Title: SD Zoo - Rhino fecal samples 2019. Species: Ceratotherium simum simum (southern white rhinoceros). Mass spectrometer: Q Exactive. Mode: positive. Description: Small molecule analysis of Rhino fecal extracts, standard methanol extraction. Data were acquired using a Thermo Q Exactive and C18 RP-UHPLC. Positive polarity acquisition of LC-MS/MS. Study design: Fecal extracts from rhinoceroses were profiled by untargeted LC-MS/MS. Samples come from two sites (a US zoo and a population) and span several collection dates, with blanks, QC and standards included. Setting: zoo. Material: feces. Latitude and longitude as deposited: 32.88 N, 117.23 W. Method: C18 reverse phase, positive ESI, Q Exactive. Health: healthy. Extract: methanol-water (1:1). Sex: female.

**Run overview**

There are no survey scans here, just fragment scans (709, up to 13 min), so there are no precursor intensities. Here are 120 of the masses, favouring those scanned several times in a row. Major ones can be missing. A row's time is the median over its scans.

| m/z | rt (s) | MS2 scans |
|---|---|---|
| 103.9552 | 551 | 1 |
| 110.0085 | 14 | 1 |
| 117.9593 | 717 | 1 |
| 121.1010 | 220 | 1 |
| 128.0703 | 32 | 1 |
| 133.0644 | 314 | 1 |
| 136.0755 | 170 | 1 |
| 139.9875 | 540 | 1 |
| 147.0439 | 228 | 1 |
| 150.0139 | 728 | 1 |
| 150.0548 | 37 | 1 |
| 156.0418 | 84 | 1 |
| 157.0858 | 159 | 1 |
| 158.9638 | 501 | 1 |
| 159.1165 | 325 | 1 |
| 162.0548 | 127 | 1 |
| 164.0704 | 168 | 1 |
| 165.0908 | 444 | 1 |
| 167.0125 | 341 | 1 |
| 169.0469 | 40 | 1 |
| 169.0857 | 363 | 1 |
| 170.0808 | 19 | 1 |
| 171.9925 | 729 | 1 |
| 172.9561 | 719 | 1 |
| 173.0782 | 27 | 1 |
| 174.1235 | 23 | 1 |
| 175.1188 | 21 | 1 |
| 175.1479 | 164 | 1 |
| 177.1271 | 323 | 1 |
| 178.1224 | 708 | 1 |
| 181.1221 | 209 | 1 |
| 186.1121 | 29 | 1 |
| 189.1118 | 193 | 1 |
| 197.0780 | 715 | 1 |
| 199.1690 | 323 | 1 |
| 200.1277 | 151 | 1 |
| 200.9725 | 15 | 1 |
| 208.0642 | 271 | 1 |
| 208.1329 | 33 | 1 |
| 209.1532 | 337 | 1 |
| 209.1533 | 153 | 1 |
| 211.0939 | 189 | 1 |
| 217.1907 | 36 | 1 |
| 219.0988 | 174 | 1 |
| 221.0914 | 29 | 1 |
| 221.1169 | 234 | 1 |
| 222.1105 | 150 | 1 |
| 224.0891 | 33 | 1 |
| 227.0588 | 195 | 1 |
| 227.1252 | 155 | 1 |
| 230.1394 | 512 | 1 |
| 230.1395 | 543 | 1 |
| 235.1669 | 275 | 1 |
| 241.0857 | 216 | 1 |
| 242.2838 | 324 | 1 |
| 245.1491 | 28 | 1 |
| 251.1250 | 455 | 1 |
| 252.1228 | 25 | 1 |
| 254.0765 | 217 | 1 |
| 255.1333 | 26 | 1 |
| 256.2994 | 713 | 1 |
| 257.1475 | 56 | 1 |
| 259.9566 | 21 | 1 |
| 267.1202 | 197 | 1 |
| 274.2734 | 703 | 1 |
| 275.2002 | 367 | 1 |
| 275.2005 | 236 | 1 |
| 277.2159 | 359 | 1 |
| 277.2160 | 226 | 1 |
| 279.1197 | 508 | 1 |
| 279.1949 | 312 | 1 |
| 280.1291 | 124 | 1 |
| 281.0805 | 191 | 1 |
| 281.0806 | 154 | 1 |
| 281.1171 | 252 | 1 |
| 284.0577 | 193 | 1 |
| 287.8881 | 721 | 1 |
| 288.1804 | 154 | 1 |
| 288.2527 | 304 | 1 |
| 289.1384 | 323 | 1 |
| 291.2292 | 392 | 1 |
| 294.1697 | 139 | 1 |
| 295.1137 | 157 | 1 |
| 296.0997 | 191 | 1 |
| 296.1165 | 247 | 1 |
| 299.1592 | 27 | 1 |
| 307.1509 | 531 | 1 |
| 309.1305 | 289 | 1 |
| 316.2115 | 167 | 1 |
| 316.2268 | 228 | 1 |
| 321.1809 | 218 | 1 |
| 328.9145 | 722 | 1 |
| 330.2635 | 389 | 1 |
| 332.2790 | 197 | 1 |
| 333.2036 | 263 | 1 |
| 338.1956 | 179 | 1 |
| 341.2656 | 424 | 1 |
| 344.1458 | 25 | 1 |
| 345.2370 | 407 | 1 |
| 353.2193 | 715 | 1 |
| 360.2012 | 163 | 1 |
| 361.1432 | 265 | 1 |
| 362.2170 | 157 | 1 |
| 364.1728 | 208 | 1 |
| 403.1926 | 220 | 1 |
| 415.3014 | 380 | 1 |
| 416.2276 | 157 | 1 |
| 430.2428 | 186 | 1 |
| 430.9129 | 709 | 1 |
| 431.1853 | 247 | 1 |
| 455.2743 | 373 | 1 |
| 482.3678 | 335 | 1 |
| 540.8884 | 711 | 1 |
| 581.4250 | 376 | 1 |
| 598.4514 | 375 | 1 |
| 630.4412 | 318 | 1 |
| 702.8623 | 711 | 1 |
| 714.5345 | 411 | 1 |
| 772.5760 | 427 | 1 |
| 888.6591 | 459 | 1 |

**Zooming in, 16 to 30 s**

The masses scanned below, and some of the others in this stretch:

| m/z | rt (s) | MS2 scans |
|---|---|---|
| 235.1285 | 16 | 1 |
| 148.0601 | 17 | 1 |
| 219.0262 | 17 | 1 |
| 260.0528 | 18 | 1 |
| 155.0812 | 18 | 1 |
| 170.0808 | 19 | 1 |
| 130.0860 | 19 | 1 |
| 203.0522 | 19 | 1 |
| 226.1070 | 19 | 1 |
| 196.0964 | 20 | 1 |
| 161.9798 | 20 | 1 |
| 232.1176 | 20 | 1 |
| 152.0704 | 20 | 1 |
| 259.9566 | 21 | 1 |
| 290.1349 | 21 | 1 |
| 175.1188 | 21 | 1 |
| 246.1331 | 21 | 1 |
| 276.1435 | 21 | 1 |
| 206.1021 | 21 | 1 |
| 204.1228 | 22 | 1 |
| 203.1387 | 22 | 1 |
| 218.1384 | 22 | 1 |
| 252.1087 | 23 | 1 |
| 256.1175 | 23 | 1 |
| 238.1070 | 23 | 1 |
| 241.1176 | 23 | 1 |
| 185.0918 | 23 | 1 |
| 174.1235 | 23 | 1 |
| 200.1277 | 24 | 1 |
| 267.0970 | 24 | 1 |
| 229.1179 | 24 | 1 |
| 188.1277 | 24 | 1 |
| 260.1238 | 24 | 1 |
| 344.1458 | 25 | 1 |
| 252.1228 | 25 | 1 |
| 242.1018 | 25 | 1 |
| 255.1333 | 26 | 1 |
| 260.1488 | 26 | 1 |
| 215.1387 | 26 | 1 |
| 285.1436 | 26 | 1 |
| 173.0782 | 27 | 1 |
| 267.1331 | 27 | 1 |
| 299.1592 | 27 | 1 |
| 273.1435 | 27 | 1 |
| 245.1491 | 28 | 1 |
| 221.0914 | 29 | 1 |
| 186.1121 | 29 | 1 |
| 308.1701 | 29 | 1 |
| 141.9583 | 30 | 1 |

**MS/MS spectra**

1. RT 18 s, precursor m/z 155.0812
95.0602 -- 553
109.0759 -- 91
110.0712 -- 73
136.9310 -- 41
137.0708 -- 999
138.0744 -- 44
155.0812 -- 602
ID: Likely formula C7H10N2O2 ([M+H]+, ion C7H11N2O2+).
Assigned peaks:
- 155.0812 C7H11N2O2+ (precursor)
- 137.0708 C7H9N2O+ loss of H2O
- 109.0759 C6H9N2+ loss of CH2O2
- 95.0602 C5H7N2+ loss of C2H4O2
Chance of each structure for C7H10N2O2 [M+H]+:
- 3-(1-methylimidazol-4-yl)propanoic acid, Cn1cnc(CCC(=O)O)c1, p=10%
- other, p=90%

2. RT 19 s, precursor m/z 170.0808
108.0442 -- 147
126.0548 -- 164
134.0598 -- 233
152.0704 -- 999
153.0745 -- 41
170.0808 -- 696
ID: The ion is C8H12NO3+.
Assigned peaks:
- 170.0808 C8H12NO3+ (precursor)
- 152.0704 C8H10NO2+ loss of H2O
- 134.0598 C8H8NO+ loss of 2 H2O
- 126.0548 C6H8NO2+ loss of C2H4O
- 108.0442 C6H6NO+ loss of C2H6O2

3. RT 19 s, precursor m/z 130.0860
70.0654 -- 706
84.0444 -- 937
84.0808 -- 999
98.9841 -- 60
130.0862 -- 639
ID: The ion is C6H12NO2+.
Assigned peaks:
- 130.0862 C6H12NO2+ (precursor)
- 84.0808 C5H10N+ loss of CH2O2
- 84.0444 C4H6NO+ loss of C2H6O
- 70.0654 C4H8N+ loss of C2H4O2

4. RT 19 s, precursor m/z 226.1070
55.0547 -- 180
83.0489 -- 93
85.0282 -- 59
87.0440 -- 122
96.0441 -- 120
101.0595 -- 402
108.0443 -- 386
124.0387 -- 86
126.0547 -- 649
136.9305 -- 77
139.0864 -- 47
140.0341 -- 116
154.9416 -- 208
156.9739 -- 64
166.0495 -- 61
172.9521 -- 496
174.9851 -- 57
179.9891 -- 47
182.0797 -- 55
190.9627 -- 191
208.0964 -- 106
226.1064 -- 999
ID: The ion is C11H16NO4+.
Assigned peaks:
- 226.1064 C11H16NO4+ (precursor)
- 208.0964 C11H14NO3+ loss of H2O
- 166.0495 C8H8NO3+ loss of C3H8O
- 140.0341 C6H6NO3+ loss of C5H10O
- 126.0547 C6H8NO2+ loss of C5H8O2
- 124.0387 C6H6NO2+ loss of C5H10O2
- 108.0443 C6H6NO+ loss of C5H10O3
- 101.0595 C5H9O2+ loss of C6H7NO2
- 96.0441 C5H6NO+ loss of C6H10O3
- 87.0440 C4H7O2+ loss of C7H9NO2
- 85.0282 C4H5O2+ loss of C7H11NO2
- 83.0489 C5H7O+ loss of C6H9NO3
- 55.0547 C4H7+ loss of C7H9NO4
Chance of each structure for C11H15NO4 [M+H]+:
- 5-(3-hydroxy-2-methyl-4-oxo-1-pyridinyl)pentanoic acid, Cc1c(O)c(=O)ccn1CCCCC(=O)O, p=17%
- other, p=83%

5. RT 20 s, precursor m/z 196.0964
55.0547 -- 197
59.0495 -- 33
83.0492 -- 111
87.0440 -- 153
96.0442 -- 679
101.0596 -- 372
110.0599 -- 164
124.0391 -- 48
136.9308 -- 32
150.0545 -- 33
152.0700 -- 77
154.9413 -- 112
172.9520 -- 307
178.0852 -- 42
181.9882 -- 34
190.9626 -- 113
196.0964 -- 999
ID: The ion is C10H14NO3+.
Assigned peaks:
- 196.0964 C10H14NO3+ (precursor)
- 178.0852 C10H12NO2+ loss of H2O
- 152.0700 C8H10NO2+ loss of C2H4O
- 150.0545 C8H8NO2+ loss of C2H6O
- 124.0391 C6H6NO2+ loss of C4H8O
- 110.0599 C6H8NO+ loss of C4H6O2
- 101.0596 C5H9O2+ loss of C5H5NO
- 96.0442 C5H6NO+ loss of C5H8O2
- 87.0440 C4H7O2+ loss of C6H7NO
- 83.0492 C5H7O+ loss of C5H7NO2
- 59.0495 C3H7O+ loss of C7H7NO2
- 55.0547 C4H7+ loss of C6H7NO3

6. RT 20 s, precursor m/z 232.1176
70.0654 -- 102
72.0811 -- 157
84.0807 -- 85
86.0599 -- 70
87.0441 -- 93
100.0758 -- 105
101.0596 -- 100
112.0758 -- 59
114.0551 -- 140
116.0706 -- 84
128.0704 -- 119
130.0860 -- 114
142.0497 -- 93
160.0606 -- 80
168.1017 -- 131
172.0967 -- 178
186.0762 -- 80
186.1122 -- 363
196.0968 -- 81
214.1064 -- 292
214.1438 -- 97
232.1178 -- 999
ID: The ion is C10H18NO5+. Class: Carboxylic acids and derivatives.
Assigned peaks:
- 232.1178 C10H18NO5+ (precursor)
- 214.1064 C10H16NO4+ loss of H2O
- 196.0968 C10H14NO3+ loss of 2 H2O
- 186.1122 C9H16NO3+ loss of CH2O2
- 186.0762 C8H12NO4+ loss of C2H6O
- 172.0967 C8H14NO3+ loss of C2H4O2
- 168.1017 C9H14NO2+ loss of CH2O2 + H2O
- 160.0606 C6H10NO4+ loss of C4H8O
- 142.0497 C6H8NO3+ loss of C4H10O2
- 130.0860 C6H12NO2+ loss of C4H6O3
- 128.0704 C6H10NO2+ loss of C4H8O3
- 116.0706 C5H10NO2+ loss of C5H8O3
- 114.0551 C5H8NO2+ loss of C5H10O3
- 112.0758 C6H10NO+ loss of C4H8O4
- 101.0596 C5H9O2+ loss of C5H9NO3
- 100.0758 C5H10NO+ loss of C5H8O4
- 87.0441 C4H7O2+ loss of C6H11NO3
- 86.0599 C4H8NO+ loss of C6H10O4
- 84.0807 C5H10N+ loss of C5H8O5
- 72.0811 C4H10N+ loss of C6H8O5
- 70.0654 C4H8N+ loss of C6H10O5
Chance of each structure:
- CC(C)C(NCC(=O)C(O)C(O)CO)C(=O)O as [M+H-H2O]+, p=8%
- CC(C)C(C(=O)O)N1CC(O)CC1C(=O)O as [M+H]+, p=5%
- other, p=87%

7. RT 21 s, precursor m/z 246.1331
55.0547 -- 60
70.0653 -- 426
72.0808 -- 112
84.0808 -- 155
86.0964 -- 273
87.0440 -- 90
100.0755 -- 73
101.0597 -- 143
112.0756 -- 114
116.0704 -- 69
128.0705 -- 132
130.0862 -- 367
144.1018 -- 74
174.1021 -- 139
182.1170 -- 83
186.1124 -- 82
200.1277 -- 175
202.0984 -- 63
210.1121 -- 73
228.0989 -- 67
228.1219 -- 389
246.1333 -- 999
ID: Likely formula C11H19NO5 ([M+H]+, ion C11H20NO5+).
Assigned peaks:
- 246.1333 C11H20NO5+ (precursor)
- 228.1219 C11H18NO4+ loss of H2O
- 228.0989 C11H16O5+•
- 210.1121 C11H16NO3+ loss of 2 H2O
- 200.1277 C10H18NO3+ loss of CH2O2
- 186.1124 C9H16NO3+ loss of C2H4O2
- 182.1170 C10H16NO2+ loss of CH2O2 + H2O
- 144.1018 C7H14NO2+ loss of C4H6O3
- 130.0862 C6H12NO2+ loss of C5H8O3
- 128.0705 C6H10NO2+ loss of C5H10O3
- 116.0704 C5H10NO2+ loss of C6H10O3
- 112.0756 C6H10NO+ loss of C5H10O4
- 101.0597 C5H9O2+ loss of C6H11NO3
- 100.0755 C5H10NO+ loss of C6H10O4
- 87.0440 C4H7O2+ loss of C7H13NO3
- 86.0964 C5H12N+ loss of C6H8O5
- 84.0808 C5H10N+ loss of C6H10O5
- 72.0808 C4H10N+ loss of C7H10O5
- 70.0653 C4H8N+ loss of C7H12O5
- 55.0547 C4H7+ loss of C7H13NO5

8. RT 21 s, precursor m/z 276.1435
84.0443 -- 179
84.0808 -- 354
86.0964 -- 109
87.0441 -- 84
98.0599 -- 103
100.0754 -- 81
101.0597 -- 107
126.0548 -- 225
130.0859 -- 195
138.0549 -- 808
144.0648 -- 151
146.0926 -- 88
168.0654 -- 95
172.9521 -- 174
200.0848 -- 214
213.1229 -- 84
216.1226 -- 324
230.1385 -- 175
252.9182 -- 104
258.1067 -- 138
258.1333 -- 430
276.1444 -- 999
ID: The ion is C12H22NO6+.
Assigned peaks:
- 276.1444 C12H22NO6+ (precursor)
- 258.1333 C12H20NO5+ loss of H2O
- 230.1385 C11H20NO4+ loss of CH2O2
- 216.1226 C10H18NO4+ loss of C2H4O2
- 144.0648 C6H10NO3+ loss of C6H12O3
- 138.0549 C7H8NO2+
- 130.0859 C6H12NO2+ loss of C6H10O4
- 126.0548 C6H8NO2+ loss of C6H14O4
- 101.0597 C5H9O2+ loss of C7H13NO4
- 100.0754 C5H10NO+ loss of C7H12O5
- 98.0599 C5H8NO+ loss of C7H14O5
- 87.0441 C4H7O2+ loss of C8H15NO4
- 86.0964 C5H12N+ loss of C7H10O6
- 84.0808 C5H10N+ loss of C7H12O6
- 84.0443 C4H6NO+ loss of C8H16O5

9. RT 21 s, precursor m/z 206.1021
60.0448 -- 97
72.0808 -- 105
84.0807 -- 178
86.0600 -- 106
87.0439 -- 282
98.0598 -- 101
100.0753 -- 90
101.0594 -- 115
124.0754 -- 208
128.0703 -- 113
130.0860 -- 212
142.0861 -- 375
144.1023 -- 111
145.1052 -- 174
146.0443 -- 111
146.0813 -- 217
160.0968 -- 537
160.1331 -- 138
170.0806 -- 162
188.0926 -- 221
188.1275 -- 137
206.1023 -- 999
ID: Likely formula C8H15NO5 ([M+H]+, ion C8H16NO5+).
Assigned peaks:
- 206.1023 C8H16NO5+ (precursor)
- 170.0806 C8H12NO3+ loss of 2 H2O
- 160.0968 C7H14NO3+ loss of CH2O2
- 146.0813 C6H12NO3+ loss of C2H4O2
- 146.0443 C5H8NO4+ loss of C3H8O
- 144.1023 C7H14NO2+ loss of CH2O3
- 142.0861 C7H12NO2+ loss of CH2O2 + H2O
- 130.0860 C6H12NO2+ loss of C2H4O3
- 128.0703 C6H10NO2+ loss of C2H6O3
- 124.0754 C7H10NO+
- 101.0594 C5H9O2+ loss of C3H7NO3
- 100.0753 C5H10NO+ loss of C3H6O4
- 98.0598 C5H8NO+ loss of C3H8O4
- 87.0439 C4H7O2+ loss of C4H9NO3
- 86.0600 C4H8NO+ loss of C4H8O4
- 84.0807 C5H10N+ loss of C3H6O5
- 72.0808 C4H10N+ loss of C4H6O5
- 60.0448 C2H6NO+ loss of C6H10O4
Chance of each structure for C8H15NO5 [M+H]+:
- CC(O)C(NCCCC(=O)O)C(=O)O (in silico), p=9%
- O=C(O)CCCNC(CCO)C(=O)O (in silico), p=3%
- other, p=88%

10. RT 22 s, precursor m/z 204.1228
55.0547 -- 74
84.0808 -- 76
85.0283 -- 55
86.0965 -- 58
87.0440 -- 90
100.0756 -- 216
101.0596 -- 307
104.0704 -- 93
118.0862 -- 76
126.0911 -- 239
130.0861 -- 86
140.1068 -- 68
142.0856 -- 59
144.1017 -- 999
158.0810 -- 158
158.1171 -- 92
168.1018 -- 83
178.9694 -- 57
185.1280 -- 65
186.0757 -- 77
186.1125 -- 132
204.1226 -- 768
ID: The ion is C9H18NO4+.
Assigned peaks:
- 204.1226 C9H18NO4+ (precursor)
- 186.1125 C9H16NO3+ loss of H2O
- 168.1018 C9H14NO2+ loss of 2 H2O
- 158.1171 C8H16NO2+ loss of CH2O2
- 158.0810 C7H12NO3+ loss of C2H6O
- 144.1017 C7H14NO2+ loss of C2H4O2
- 142.0856 C7H12NO2+ loss of C2H6O2
- 140.1068 C8H14NO+ loss of CH2O2 + H2O
- 130.0861 C6H12NO2+ loss of C3H6O2
- 126.0911 C7H12NO+ loss of C2H6O3
- 118.0862 C5H12NO2+ loss of C4H6O2
- 104.0704 C4H10NO2+ loss of C5H8O2
- 101.0596 C5H9O2+ loss of C4H9NO2
- 100.0756 C5H10NO+ loss of C4H8O3
- 87.0440 C4H7O2+ loss of C5H11NO2
- 86.0965 C5H12N+ loss of C4H6O4
- 85.0283 C4H5O2+ loss of C5H13NO2
- 84.0808 C5H10N+ loss of C4H8O4
- 55.0547 C4H7+ loss of C5H11NO4

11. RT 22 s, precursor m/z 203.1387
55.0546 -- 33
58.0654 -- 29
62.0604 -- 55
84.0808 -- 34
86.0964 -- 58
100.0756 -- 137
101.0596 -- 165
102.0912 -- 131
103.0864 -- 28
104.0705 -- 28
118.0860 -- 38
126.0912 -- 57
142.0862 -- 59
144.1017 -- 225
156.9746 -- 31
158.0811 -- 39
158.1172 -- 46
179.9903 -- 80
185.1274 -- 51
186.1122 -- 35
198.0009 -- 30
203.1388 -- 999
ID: The ion is C9H19N2O3+.
Assigned peaks:
- 203.1388 C9H19N2O3+ (precursor)
- 186.1122 C9H16NO3+ loss of NH3
- 185.1274 C9H17N2O2+ loss of H2O
- 158.1172 C8H16NO2+ loss of CH3NO
- 158.0811 C7H12NO3+ loss of C2H7N
- 144.1017 C7H14NO2+ loss of C2H5NO
- 142.0862 C7H12NO2+ loss of C2H7NO
- 126.0912 C7H12NO+ loss of C2H7NO2
- 118.0860 C5H12NO2+ loss of C4H7NO
- 104.0705 C4H10NO2+ loss of C5H9NO
- 103.0864 C4H11N2O+ loss of C5H8O2
- 102.0912 C5H12NO+ loss of C4H7NO2
- 101.0596 C5H9O2+ loss of C4H10N2O
- 100.0756 C5H10NO+ loss of C4H9NO2
- 86.0964 C5H12N+ loss of C4H7NO3
- 84.0808 C5H10N+ loss of C4H9NO3
- 62.0604 C2H8NO+ loss of C7H11NO2
- 58.0654 C3H8N+ loss of C6H11NO3
- 55.0546 C4H7+ loss of C5H12N2O3

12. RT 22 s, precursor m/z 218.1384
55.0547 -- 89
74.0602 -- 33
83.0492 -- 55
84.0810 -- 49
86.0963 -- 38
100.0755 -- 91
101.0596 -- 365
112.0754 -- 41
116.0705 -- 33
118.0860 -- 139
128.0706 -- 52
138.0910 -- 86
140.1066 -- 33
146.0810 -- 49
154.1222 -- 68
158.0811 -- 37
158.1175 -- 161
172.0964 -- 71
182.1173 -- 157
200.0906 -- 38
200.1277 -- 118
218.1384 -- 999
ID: The ion is C10H20NO4+.
Assigned peaks:
- 218.1384 C10H20NO4+ (precursor)
- 200.1277 C10H18NO3+ loss of H2O
- 182.1173 C10H16NO2+ loss of 2 H2O
- 172.0964 C8H14NO3+ loss of C2H6O
- 158.1175 C8H16NO2+ loss of C2H4O2
- 158.0811 C7H12NO3+ loss of C3H8O
- 154.1222 C9H16NO+ loss of CH2O2 + H2O
- 146.0810 C6H12NO3+ loss of C4H8O
- 140.1066 C8H14NO+ loss of C2H6O3
- 138.0910 C8H12NO+
- 128.0706 C6H10NO2+ loss of C4H10O2
- 118.0860 C5H12NO2+ loss of C5H8O2
- 116.0705 C5H10NO2+ loss of C5H10O2
- 112.0754 C6H10NO+ loss of C4H10O3
- 101.0596 C5H9O2+ loss of C5H11NO2
- 100.0755 C5H10NO+ loss of C5H10O3
- 86.0963 C5H12N+ loss of C5H8O4
- 84.0810 C5H10N+ loss of C5H10O4
- 83.0492 C5H7O+ loss of C5H13NO3
- 74.0602 C3H8NO+ loss of C7H12O3
- 55.0547 C4H7+ loss of C6H13NO4

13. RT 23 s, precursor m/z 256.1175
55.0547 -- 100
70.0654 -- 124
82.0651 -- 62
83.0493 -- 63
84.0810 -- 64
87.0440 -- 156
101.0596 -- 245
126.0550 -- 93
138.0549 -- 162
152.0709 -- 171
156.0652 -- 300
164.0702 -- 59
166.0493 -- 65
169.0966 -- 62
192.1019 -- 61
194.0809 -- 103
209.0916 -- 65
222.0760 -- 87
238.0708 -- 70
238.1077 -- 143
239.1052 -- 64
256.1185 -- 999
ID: Likely formula C12H17NO5 ([M+H]+, ion C12H18NO5+).
Assigned peaks:
- 256.1185 C12H18NO5+ (precursor)
- 238.1077 C12H16NO4+ loss of H2O
- 222.0760 C11H12NO4+
- 194.0809 C10H12NO3+ loss of C2H6O2
- 192.1019 C11H14NO2+ loss of CH2O2 + H2O
- 166.0493 C8H8NO3+ loss of C4H10O2
- 164.0702 C9H10NO2+ loss of C3H8O3
- 156.0652 C7H10NO3+ loss of C5H8O2
- 152.0709 C8H10NO2+ loss of C4H8O3
- 138.0549 C7H8NO2+ loss of C5H10O3
- 126.0550 C6H8NO2+ loss of C6H10O3
- 101.0596 C5H9O2+ loss of C7H9NO3
- 87.0440 C4H7O2+ loss of C8H11NO3
- 84.0810 C5H10N+ loss of C7H8O5
- 83.0493 C5H7O+ loss of C7H11NO4
- 82.0651 C5H8N+ loss of C7H10O5
- 70.0654 C4H8N+ loss of C8H10O5
- 55.0547 C4H7+

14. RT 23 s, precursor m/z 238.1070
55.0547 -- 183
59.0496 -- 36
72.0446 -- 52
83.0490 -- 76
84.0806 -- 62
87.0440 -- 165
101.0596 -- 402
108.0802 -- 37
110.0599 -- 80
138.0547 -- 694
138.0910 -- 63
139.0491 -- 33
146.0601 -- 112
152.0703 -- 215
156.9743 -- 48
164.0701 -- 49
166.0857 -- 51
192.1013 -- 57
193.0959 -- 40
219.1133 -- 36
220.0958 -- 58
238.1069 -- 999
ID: Appears at about the same time as scan 13, and the two masses fit one molecule, C12H17NO5, as [M+H]+ there and [M+H-H2O]+ here. That would make the ion C12H16NO4+.
Assigned peaks:
- 238.1069 C12H16NO4+ (precursor)
- 220.0958 C12H14NO3+ loss of H2O
- 192.1013 C11H14NO2+ loss of CH2O2
- 166.0857 C9H12NO2+ loss of C3H4O2
- 164.0701 C9H10NO2+ loss of C3H6O2
- 152.0703 C8H10NO2+ loss of C4H6O2
- 146.0601 C9H8NO+ loss of C3H8O3
- 138.0910 C8H12NO+ loss of C4H4O3
- 138.0547 C7H8NO2+ loss of C5H8O2
- 110.0599 C6H8NO+ loss of C6H8O3
- 108.0802 C7H10N+ loss of C5H6O4
- 101.0596 C5H9O2+ loss of C7H7NO2
- 87.0440 C4H7O2+ loss of C8H9NO2
- 84.0806 C5H10N+ loss of C7H6O4
- 83.0490 C5H7O+ loss of C7H9NO3
- 72.0446 C3H6NO+ loss of C9H10O3
- 59.0496 C3H7O+ loss of C9H9NO3
- 55.0547 C4H7+ loss of C8H9NO4

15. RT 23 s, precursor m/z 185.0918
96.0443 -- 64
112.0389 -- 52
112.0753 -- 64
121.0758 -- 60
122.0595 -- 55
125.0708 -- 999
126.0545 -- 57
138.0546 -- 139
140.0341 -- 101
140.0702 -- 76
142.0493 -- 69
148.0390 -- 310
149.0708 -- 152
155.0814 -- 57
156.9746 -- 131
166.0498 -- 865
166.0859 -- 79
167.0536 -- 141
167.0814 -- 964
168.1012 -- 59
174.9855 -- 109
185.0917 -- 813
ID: The ion is C8H13N2O3+.
Assigned peaks:
- 185.0917 C8H13N2O3+ (precursor)
- 167.0814 C8H11N2O2+ loss of H2O
- 155.0814 C7H11N2O2+ loss of CH2O
- 149.0708 C8H9N2O+ loss of 2 H2O
- 142.0493 C6H8NO3+ loss of C2H5N
- 140.0702 C7H10NO2+ loss of CH3NO
- 140.0341 C6H6NO3+ loss of C2H7N
- 138.0546 C7H8NO2+ loss of CH5NO
- 126.0545 C6H8NO2+ loss of C2H5NO
- 125.0708 C6H9N2O+ loss of C2H4O2
- 122.0595 C7H8NO+ loss of CH5NO2
- 121.0758 C7H9N2+ loss of CH2O2 + H2O
- 112.0753 C6H10NO+ loss of C2H3NO2
- 112.0389 C5H6NO2+ loss of C3H7NO
- 96.0443 C5H6NO+ loss of C3H7NO2

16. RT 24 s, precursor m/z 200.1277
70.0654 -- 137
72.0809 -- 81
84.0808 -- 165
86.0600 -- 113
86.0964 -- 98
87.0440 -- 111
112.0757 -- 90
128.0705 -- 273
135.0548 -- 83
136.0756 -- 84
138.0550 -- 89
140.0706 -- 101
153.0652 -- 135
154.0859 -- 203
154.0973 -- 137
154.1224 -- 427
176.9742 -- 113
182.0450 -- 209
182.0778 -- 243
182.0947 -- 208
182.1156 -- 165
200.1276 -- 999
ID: The ion is C10H18NO3+.
Assigned peaks:
- 200.1276 C10H18NO3+ (precursor)
- 154.1224 C9H16NO+ loss of CH2O2
- 154.0859 C8H12NO2+ loss of C2H6O
- 140.0706 C7H10NO2+ loss of C3H8O
- 138.0550 C7H8NO2+
- 136.0756 C8H10NO+
- 128.0705 C6H10NO2+ loss of C4H8O
- 112.0757 C6H10NO+ loss of C4H8O2
- 87.0440 C4H7O2+ loss of C6H11NO
- 86.0964 C5H12N+ loss of C5H6O3
- 86.0600 C4H8NO+ loss of C6H10O2
- 84.0808 C5H10N+ loss of C5H8O3
- 72.0809 C4H10N+ loss of C6H8O3
- 70.0654 C4H8N+ loss of C6H10O3

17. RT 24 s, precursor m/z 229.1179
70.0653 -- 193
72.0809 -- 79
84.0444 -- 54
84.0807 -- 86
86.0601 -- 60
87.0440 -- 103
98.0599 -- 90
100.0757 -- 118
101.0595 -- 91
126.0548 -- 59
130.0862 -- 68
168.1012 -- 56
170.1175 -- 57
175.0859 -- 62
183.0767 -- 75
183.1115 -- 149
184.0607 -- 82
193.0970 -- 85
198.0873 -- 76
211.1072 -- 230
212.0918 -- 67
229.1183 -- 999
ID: The ion is C10H17N2O4+.
Assigned peaks:
- 229.1183 C10H17N2O4+ (precursor)
- 212.0918 C10H14NO4+ loss of NH3
- 211.1072 C10H15N2O3+ loss of H2O
- 193.0970 C10H13N2O2+ loss of 2 H2O
- 184.0607 C8H10NO4+ loss of C2H7N
- 183.0767 C8H11N2O3+ loss of C2H6O
- 175.0859 C10H11N2O+ loss of 3 H2O
- 170.1175 C9H16NO2+ loss of CHNO2
- 168.1012 C9H14NO2+ loss of CH3NO2
- 130.0862 C6H12NO2+ loss of C4H5NO2
- 126.0548 C6H8NO2+ loss of C4H9NO2
- 101.0595 C5H9O2+ loss of C5H8N2O2
- 100.0757 C5H10NO+ loss of C5H7NO3
- 98.0599 C5H8NO+ loss of C5H9NO3
- 87.0440 C4H7O2+ loss of C6H10N2O2
- 86.0601 C4H8NO+ loss of C6H9NO3
- 84.0807 C5H10N+ loss of C5H7NO4
- 84.0444 C4H6NO+ loss of C6H11NO3
- 72.0809 C4H10N+ loss of C6H7NO4
- 70.0653 C4H8N+ loss of C6H9NO4

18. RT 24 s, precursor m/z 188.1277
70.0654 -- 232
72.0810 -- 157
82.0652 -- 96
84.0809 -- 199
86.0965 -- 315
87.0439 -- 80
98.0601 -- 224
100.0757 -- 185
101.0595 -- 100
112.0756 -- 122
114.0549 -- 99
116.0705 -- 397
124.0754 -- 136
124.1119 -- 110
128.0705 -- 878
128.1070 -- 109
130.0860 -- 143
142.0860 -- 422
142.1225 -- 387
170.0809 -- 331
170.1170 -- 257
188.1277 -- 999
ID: The ion is C9H18NO3+.
Assigned peaks:
- 188.1277 C9H18NO3+ (precursor)
- 170.1170 C9H16NO2+ loss of H2O
- 142.1225 C8H16NO+ loss of CH2O2
- 142.0860 C7H12NO2+ loss of C2H6O
- 130.0860 C6H12NO2+ loss of C3H6O
- 128.1070 C7H14NO+ loss of C2H4O2
- 128.0705 C6H10NO2+ loss of C3H8O
- 124.1119 C8H14N+ loss of CH2O2 + H2O
- 124.0754 C7H10NO+
- 116.0705 C5H10NO2+ loss of C4H8O
- 114.0549 C5H8NO2+ loss of C4H10O
- 112.0756 C6H10NO+ loss of C3H8O2
- 101.0595 C5H9O2+ loss of C4H9NO
- 100.0757 C5H10NO+ loss of C4H8O2
- 98.0601 C5H8NO+ loss of C4H10O2
- 87.0439 C4H7O2+ loss of C5H11NO
- 86.0965 C5H12N+ loss of C4H6O3
- 84.0809 C5H10N+ loss of C4H8O3
- 82.0652 C5H8N+ loss of C4H10O3
- 72.0810 C4H10N+ loss of C5H8O3
- 70.0654 C4H8N+ loss of C5H10O3

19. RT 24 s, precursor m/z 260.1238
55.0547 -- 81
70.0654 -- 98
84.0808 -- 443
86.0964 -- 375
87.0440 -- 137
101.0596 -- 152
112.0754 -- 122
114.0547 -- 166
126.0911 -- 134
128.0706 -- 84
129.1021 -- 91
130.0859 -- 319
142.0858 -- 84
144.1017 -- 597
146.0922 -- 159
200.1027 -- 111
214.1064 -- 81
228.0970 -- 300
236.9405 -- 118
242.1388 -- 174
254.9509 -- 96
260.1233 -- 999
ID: Likely formula C10H17N3O5 ([M+H]+, ion C10H18N3O5+).
Assigned peaks:
- 260.1233 C10H18N3O5+ (precursor)
- 228.0970 C9H14N3O4+ loss of CH4O
- 200.1027 C8H14N3O3+ loss of C2H4O2
- 146.0922 C5H12N3O2+ loss of C5H6O3
- 144.1017 C7H14NO2+ loss of C3H4N2O3
- 142.0858 C7H12NO2+ loss of C3H6N2O3
- 130.0859 C6H12NO2+ loss of C4H6N2O3
- 129.1021 C6H13N2O+ loss of C4H5NO4
- 128.0706 C6H10NO2+ loss of C4H8N2O3
- 126.0911 C7H12NO+ loss of C3H6N2O4
- 114.0547 C5H8NO2+ loss of C5H10N2O3
- 112.0754 C6H10NO+ loss of C4H8N2O4
- 101.0596 C5H9O2+ loss of C5H9N3O3
- 87.0440 C4H7O2+ loss of C6H11N3O3
- 86.0964 C5H12N+ loss of C5H6N2O5
- 84.0808 C5H10N+ loss of C5H8N2O5
- 70.0654 C4H8N+ loss of C6H10N2O5
- 55.0547 C4H7+

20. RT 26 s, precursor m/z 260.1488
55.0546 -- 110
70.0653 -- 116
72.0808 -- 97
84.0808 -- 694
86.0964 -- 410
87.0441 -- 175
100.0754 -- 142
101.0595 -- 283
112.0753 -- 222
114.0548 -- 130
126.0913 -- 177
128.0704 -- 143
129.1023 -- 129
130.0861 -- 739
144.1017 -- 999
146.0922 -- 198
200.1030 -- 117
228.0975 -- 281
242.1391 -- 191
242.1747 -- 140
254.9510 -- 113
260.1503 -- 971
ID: Likely formula C12H21NO5 ([M+H]+, ion C12H22NO5+). Class: Carboxylic acids and derivatives.
Assigned peaks:
- 260.1503 C12H22NO5+ (precursor)
- 242.1391 C12H20NO4+ loss of H2O
- 144.1017 C7H14NO2+ loss of C5H8O3
- 130.0861 C6H12NO2+ loss of C6H10O3
- 128.0704 C6H10NO2+ loss of C6H12O3
- 126.0913 C7H12NO+ loss of C5H10O4
- 114.0548 C5H8NO2+ loss of C7H14O3
- 112.0753 C6H10NO+ loss of C6H12O4
- 101.0595 C5H9O2+ loss of C7H13NO3
- 100.0754 C5H10NO+ loss of C7H12O4
- 87.0441 C4H7O2+ loss of C8H15NO3
- 86.0964 C5H12N+ loss of C7H10O5
- 84.0808 C5H10N+ loss of C7H12O5
- 72.0808 C4H10N+ loss of C8H12O5
- 70.0653 C4H8N+ loss of C8H14O5
- 55.0546 C4H7+

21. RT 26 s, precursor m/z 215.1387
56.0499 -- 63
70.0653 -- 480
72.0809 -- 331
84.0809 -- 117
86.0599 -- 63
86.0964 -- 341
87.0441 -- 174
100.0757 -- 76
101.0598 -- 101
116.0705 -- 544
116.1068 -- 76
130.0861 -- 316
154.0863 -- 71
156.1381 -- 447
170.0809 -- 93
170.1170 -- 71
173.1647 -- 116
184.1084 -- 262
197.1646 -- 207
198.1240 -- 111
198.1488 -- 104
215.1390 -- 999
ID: Likely formula C10H18N2O3 ([M+H]+, ion C10H19N2O3+).
Assigned peaks:
- 215.1390 C10H19N2O3+ (precursor)
- 170.1170 C9H16NO2+ loss of CH3NO
- 170.0809 C8H12NO3+ loss of C2H7N
- 156.1381 C9H18NO+ loss of CHNO2
- 154.0863 C8H12NO2+ loss of C2H7NO
- 130.0861 C6H12NO2+ loss of C4H7NO
- 116.1068 C6H14NO+ loss of C4H5NO2
- 116.0705 C5H10NO2+ loss of C5H9NO
- 101.0598 C5H9O2+ loss of C5H10N2O
- 100.0757 C5H10NO+ loss of C5H9NO2
- 87.0441 C4H7O2+ loss of C6H12N2O
- 86.0964 C5H12N+ loss of C5H7NO3
- 86.0599 C4H8NO+ loss of C6H11NO2
- 84.0809 C5H10N+ loss of C5H9NO3
- 72.0809 C4H10N+ loss of C6H9NO3
- 70.0653 C4H8N+ loss of C6H11NO3
- 56.0499 C3H6N+ loss of C7H13NO3

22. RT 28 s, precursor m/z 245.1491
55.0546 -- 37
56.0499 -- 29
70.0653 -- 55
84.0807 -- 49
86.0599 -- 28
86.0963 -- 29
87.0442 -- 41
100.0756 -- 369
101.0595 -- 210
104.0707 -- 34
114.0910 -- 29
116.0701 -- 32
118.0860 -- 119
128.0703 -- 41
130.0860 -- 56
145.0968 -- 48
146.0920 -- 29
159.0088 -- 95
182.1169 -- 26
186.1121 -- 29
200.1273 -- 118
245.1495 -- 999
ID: The ion is C11H21N2O4+.
Assigned peaks:
- 245.1495 C11H21N2O4+ (precursor)
- 200.1273 C10H18NO3+ loss of CH3NO
- 186.1121 C9H16NO3+ loss of C2H5NO
- 182.1169 C10H16NO2+ loss of CH5NO2
- 145.0968 C6H13N2O2+ loss of C5H8O2
- 130.0860 C6H12NO2+ loss of C5H9NO2
- 128.0703 C6H10NO2+ loss of C5H11NO2
- 118.0860 C5H12NO2+ loss of C6H9NO2
- 116.0701 C5H10NO2+ loss of C6H11NO2
- 114.0910 C6H12NO+ loss of C5H9NO3
- 104.0707 C4H10NO2+ loss of C7H11NO2
- 101.0595 C5H9O2+ loss of C6H12N2O2
- 100.0756 C5H10NO+ loss of C6H11NO3
- 87.0442 C4H7O2+ loss of C7H14N2O2
- 86.0963 C5H12N+ loss of C6H9NO4
- 86.0599 C4H8NO+ loss of C7H13NO3
- 84.0807 C5H10N+ loss of C6H11NO4
- 70.0653 C4H8N+ loss of C7H13NO4
- 56.0499 C3H6N+ loss of C8H15NO4
- 55.0546 C4H7+ loss of C7H14N2O4

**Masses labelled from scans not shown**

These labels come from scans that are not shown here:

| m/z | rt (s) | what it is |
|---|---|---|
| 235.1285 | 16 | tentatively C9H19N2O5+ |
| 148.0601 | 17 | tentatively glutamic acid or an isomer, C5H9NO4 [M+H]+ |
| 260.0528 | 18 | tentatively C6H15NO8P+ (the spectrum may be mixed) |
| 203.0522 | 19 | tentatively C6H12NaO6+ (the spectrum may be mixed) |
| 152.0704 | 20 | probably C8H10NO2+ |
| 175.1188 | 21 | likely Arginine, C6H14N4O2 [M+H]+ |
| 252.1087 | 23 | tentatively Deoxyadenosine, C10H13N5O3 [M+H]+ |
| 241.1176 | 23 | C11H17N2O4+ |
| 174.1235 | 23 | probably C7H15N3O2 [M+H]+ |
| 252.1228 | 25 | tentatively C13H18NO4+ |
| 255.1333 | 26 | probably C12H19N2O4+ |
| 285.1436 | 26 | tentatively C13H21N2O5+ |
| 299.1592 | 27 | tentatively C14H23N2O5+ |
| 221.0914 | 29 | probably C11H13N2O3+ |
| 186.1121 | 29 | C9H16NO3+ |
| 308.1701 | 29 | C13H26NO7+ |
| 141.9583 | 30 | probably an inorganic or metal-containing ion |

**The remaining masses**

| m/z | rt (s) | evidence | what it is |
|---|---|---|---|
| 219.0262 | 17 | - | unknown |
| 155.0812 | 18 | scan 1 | probably C7H10N2O2 [M+H]+ |
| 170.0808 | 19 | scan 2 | C8H12NO3+ |
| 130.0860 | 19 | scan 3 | C6H12NO2+ |
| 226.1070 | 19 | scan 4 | C11H16NO4+ |
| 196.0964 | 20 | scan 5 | C10H14NO3+ |
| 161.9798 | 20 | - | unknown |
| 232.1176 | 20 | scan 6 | C10H18NO5+ |
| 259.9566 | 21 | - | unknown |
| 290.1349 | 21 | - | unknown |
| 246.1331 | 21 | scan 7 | probably C11H19NO5 [M+H]+ |
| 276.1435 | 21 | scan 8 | C12H22NO6+ |
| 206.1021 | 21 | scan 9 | probably C8H15NO5 [M+H]+ |
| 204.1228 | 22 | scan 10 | C9H18NO4+ |
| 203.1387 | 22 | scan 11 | C9H19N2O3+ |
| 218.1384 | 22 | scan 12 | C10H20NO4+ |
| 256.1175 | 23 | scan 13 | probably C12H17NO5 [M+H]+ |
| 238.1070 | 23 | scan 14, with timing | probably [M+H-H2O]+ of the molecule that gives 256.1175 (C12H17NO5) |
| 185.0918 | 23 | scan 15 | C8H13N2O3+ |
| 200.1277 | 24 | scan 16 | C10H18NO3+ |
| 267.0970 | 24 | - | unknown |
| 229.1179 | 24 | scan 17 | C10H17N2O4+ |
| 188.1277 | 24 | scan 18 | C9H18NO3+ |
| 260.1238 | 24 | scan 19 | probably C10H17N3O5 [M+H]+ |
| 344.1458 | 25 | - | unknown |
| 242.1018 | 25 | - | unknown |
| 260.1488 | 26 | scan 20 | probably C12H21NO5 [M+H]+ |
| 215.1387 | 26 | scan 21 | probably C10H18N2O3 [M+H]+ |
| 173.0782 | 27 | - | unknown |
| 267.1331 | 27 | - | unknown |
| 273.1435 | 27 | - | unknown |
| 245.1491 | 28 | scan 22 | C11H21N2O4+ |

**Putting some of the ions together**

- At 23 s, 2 masses probably come from one molecule, C12H17NO5: 256.1175 [M+H]+ and 238.1070 [M+H-H2O]+.